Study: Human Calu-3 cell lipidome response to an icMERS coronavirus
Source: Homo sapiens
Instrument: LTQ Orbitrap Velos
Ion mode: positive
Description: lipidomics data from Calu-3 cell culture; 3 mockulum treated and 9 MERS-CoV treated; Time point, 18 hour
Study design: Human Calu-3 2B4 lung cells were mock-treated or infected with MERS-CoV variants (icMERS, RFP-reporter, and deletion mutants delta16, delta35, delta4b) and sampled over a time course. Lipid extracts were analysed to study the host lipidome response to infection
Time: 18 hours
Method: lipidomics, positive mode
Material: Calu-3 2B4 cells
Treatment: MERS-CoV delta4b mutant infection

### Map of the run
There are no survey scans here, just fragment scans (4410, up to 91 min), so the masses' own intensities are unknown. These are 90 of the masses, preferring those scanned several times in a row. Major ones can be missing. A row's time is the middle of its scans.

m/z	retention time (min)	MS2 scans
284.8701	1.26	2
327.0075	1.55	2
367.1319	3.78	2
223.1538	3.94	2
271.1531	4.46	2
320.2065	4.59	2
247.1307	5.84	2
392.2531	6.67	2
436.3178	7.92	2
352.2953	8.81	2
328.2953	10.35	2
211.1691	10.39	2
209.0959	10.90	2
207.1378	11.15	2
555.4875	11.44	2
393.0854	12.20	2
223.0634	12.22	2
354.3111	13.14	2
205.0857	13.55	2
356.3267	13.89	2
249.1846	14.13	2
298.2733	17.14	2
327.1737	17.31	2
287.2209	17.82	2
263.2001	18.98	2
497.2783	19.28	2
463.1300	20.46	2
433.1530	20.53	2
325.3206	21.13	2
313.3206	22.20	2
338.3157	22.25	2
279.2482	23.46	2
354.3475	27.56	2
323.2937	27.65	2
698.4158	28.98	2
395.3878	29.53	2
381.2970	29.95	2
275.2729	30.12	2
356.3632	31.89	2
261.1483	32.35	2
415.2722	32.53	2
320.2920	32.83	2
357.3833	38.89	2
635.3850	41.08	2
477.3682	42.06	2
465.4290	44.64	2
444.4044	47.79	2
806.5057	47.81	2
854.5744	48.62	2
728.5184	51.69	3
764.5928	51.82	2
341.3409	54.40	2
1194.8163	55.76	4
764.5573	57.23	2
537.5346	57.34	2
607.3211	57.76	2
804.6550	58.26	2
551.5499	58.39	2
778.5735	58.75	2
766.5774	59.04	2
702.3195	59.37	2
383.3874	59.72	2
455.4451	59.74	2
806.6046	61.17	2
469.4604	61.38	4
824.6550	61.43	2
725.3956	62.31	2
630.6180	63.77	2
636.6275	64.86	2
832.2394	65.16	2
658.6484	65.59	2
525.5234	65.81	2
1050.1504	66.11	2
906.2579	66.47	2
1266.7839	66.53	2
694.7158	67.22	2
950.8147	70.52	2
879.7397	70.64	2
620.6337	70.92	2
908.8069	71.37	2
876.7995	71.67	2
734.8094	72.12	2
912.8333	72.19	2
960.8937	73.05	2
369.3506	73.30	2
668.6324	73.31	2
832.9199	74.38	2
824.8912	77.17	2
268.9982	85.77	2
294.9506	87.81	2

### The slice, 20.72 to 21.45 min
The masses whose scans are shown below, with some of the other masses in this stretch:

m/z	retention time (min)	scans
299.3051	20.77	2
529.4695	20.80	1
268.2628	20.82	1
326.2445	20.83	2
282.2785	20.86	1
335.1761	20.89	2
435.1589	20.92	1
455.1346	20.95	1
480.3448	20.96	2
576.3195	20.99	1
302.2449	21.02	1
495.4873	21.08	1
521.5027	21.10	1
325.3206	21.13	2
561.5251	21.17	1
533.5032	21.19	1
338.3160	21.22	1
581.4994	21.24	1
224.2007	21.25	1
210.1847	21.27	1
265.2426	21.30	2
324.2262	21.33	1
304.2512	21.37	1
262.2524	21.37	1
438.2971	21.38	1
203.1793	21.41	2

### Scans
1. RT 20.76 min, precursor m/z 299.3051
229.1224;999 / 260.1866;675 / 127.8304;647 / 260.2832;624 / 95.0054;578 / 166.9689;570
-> Ion formula probably C18H39N2O+. A better scan would help confirm this.

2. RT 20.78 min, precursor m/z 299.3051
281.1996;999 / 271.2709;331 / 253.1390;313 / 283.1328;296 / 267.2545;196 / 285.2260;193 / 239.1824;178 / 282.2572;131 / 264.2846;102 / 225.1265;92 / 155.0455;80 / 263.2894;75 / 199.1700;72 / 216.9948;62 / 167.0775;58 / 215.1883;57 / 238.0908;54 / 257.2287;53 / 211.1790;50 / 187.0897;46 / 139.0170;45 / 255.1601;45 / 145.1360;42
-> Ion formula probably C18H39N2O+. A better scan would help confirm this. Some main peaks are unassigned, so the spectrum may be mixed.

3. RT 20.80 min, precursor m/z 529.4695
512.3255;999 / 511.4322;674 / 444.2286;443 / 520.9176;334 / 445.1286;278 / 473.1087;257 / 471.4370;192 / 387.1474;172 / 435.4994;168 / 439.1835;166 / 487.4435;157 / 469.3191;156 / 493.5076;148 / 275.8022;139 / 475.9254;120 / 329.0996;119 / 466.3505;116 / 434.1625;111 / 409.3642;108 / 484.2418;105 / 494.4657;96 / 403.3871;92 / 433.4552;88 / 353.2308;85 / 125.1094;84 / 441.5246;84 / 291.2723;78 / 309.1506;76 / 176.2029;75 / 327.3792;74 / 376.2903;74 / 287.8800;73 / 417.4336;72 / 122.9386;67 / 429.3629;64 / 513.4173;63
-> Ion formula probably C32H62N2NaO2+. Another ion of the same compound would help confirm this. Some main peaks are unassigned, so the spectrum may be mixed.

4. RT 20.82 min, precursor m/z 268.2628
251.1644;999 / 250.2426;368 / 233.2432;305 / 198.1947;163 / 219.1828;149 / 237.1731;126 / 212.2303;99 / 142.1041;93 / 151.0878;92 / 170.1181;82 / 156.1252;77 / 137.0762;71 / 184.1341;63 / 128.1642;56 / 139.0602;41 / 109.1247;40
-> Ion formula C17H34NO+; adduct and structure open. A better scan would help confirm this. Some main peaks are unassigned, so the spectrum may be mixed.

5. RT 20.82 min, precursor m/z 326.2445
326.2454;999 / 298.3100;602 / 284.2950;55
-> Ion formula C20H33NNaO+; adduct and structure open. Another ion of the same compound would help confirm this.

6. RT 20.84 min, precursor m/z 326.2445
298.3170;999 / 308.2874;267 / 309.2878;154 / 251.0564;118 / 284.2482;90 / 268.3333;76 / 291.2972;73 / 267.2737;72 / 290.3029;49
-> Ion formula C20H33NNaO+; adduct and structure open. Another ion of the same compound would help confirm this. Some main peaks are unassigned, so the spectrum may be mixed.

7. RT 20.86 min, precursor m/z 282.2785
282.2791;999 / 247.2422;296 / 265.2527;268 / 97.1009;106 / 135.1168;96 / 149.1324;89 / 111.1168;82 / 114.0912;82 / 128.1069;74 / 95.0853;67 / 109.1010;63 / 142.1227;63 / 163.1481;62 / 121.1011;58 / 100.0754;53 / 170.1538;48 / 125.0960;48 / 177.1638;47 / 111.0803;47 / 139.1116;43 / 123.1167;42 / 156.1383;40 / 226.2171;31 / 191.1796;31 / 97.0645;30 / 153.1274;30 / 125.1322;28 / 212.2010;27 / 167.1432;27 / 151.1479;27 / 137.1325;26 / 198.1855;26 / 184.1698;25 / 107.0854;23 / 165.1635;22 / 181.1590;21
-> Tentatively the lipid FA 18:1 amide (C18H35NO, [M+H]+).
Peaks:
95.0853 C7H11+
97.0645 C6H9O+
97.1009 C7H13+
100.0754 C5H10NO+
107.0854 C8H11+
109.1010 C8H13+
111.0803 C7H11O+
111.1168 C8H15+
114.0912 C6H12NO+
121.1011 C9H13+
123.1167 C9H15+
125.0960 C8H13O+
125.1322 C9H17+
128.1069 C7H14NO+
135.1168 C10H15+
137.1325 C10H17+
139.1116 C9H15O+
142.1227 C8H16NO+
149.1324 C11H17+
151.1479 C11H19+
153.1274 C10H17O+
156.1383 C9H18NO+
165.1635 C12H21+
167.1432 C11H19O+
170.1538 C10H20NO+
181.1590 C12H21O+
184.1698 C11H22NO+
198.1855 C12H24NO+
212.2010 C13H26NO+
226.2171 C14H28NO+
247.2422 C18H31+
265.2527 C18H33O+
282.2791 C18H36NO+ precursor

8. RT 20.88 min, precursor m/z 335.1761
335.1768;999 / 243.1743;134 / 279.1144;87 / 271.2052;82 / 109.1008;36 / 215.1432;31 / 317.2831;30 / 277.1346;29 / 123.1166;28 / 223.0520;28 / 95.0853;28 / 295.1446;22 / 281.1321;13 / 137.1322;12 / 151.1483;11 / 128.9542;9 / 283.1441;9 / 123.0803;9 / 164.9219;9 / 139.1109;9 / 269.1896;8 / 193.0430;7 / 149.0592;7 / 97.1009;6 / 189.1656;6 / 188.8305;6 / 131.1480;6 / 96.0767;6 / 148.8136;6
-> Losses from the precursor: C4H8 to 279.1144. Low-mass fragments fit 151.1483 C11H19+, 137.1322 C10H17+, 123.1166 C9H15+, 123.0803 C8H11O+, 109.1008 C8H13+, 95.0853 C7H11+. Tentative formulas, best first: C20H28ClO2+, score 0.22.

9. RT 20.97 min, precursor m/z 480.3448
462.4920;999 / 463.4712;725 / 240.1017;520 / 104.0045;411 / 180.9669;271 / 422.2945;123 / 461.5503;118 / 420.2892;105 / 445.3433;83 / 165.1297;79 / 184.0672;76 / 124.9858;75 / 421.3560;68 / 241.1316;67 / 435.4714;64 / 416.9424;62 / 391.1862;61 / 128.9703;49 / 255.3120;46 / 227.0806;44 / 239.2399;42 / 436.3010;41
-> Ion formula C24H51NO6P+; adduct and structure open. A better scan would help confirm this.

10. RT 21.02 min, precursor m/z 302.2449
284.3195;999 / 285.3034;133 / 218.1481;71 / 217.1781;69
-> Ion formula C18H33NNaO+; adduct and structure open. Another ion of the same compound would help confirm this. Some main peaks are unassigned, so the spectrum may be mixed.

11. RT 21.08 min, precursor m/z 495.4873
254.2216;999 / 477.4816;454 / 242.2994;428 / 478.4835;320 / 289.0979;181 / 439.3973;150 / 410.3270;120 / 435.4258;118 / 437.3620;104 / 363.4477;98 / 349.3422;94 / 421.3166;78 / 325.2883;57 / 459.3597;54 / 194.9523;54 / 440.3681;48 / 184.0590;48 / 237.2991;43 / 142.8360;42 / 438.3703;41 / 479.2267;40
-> Ion formula probably C31H63N2O2+. A better scan would help confirm this.

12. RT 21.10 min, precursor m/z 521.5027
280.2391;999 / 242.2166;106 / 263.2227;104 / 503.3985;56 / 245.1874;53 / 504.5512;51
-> Tentative formulas, best first: C33H65N2O2+, score 0.13.

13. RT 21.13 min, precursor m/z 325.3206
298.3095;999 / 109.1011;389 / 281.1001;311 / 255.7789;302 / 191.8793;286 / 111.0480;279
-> Ion formula C20H41N2O+; adduct and structure open. A better scan would help confirm this.
Peaks:
109.1011 C8H13+
298.3095 C19H40NO+

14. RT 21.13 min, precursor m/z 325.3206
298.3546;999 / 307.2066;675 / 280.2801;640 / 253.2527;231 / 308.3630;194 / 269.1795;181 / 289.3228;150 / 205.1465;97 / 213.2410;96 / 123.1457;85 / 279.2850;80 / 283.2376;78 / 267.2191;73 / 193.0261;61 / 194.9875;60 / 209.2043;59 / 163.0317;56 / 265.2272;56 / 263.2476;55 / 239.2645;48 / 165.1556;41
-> Ion formula C20H41N2O+; adduct and structure open. A better scan would help confirm this. Some main peaks are unassigned, so the spectrum may be mixed.

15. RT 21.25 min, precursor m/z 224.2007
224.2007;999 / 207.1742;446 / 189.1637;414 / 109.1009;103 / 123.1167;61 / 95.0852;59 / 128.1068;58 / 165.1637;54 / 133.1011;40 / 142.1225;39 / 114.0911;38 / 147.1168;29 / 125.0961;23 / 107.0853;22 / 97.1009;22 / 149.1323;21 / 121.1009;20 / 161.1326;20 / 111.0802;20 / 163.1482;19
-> Tentatively the lipid FA 14:2 amide (C14H25NO, [M+H]+).
Peaks:
95.0852 C7H11+
97.1009 C7H13+
107.0853 C8H11+
109.1009 C8H13+
111.0802 C7H11O+
114.0911 C6H12NO+
121.1009 C9H13+
123.1167 C9H15+
125.0961 C8H13O+
128.1068 C7H14NO+
142.1225 C8H16NO+
147.1168 C11H15+
149.1323 C11H17+
161.1326 C12H17+
163.1482 C12H19+
165.1637 C12H21+
189.1637 C14H21+
207.1742 C14H23O+
224.2007 C14H26NO+ precursor

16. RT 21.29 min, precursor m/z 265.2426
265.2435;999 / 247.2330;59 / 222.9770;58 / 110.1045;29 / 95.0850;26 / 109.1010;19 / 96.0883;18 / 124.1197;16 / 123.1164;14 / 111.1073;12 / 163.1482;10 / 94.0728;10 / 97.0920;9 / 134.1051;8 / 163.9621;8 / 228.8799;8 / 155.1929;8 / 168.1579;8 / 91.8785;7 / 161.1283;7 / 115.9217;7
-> Losses from the precursor: H2O to 247.2330.

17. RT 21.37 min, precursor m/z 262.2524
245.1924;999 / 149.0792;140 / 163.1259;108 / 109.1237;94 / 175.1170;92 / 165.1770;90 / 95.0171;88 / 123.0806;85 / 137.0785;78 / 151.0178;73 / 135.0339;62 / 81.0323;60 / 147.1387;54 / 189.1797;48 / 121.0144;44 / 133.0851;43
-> Ion formula probably C18H32N+. A better scan would help confirm this. Some main peaks are unassigned, so the spectrum may be mixed.

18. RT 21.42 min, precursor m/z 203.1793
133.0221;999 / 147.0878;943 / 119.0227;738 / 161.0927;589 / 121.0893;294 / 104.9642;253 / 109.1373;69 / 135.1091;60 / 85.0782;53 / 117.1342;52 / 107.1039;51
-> Ion formula C15H23+; adduct and structure open. A better scan would help confirm this. Some main peaks are unassigned, so the spectrum may be mixed.

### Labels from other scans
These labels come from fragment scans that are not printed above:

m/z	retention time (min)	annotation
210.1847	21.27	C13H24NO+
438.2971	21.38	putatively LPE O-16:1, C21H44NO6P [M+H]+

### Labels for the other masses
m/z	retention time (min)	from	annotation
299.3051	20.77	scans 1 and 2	tentatively C18H39N2O+
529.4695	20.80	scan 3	tentatively C32H62N2NaO2+ (the spectrum may be mixed)
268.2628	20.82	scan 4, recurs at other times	probably C17H34NO+ (the spectrum may be mixed) (perhaps background, or a peak's tail)
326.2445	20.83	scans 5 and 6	probably C20H33NNaO+
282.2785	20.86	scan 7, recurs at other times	tentatively FA 18:1 amide, C18H35NO [M+H]+, usually a lab contaminant (perhaps background, or a peak's tail)
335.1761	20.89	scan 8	unknown
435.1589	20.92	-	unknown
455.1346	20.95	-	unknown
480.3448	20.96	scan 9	probably C24H51NO6P+
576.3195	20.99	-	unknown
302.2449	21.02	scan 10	probably C18H33NNaO+ (the spectrum may be mixed)
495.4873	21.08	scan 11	tentatively C31H63N2O2+
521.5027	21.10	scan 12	unknown
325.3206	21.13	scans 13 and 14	probably C20H41N2O+
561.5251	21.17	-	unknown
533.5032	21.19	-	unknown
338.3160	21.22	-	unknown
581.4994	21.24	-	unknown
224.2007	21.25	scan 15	tentatively FA 14:2 amide, C14H25NO [M+H]+
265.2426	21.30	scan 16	unknown
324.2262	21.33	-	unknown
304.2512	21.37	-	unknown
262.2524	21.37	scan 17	tentatively C18H32N+ (the spectrum may be mixed)
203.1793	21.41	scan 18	probably C15H23+ (the spectrum may be mixed)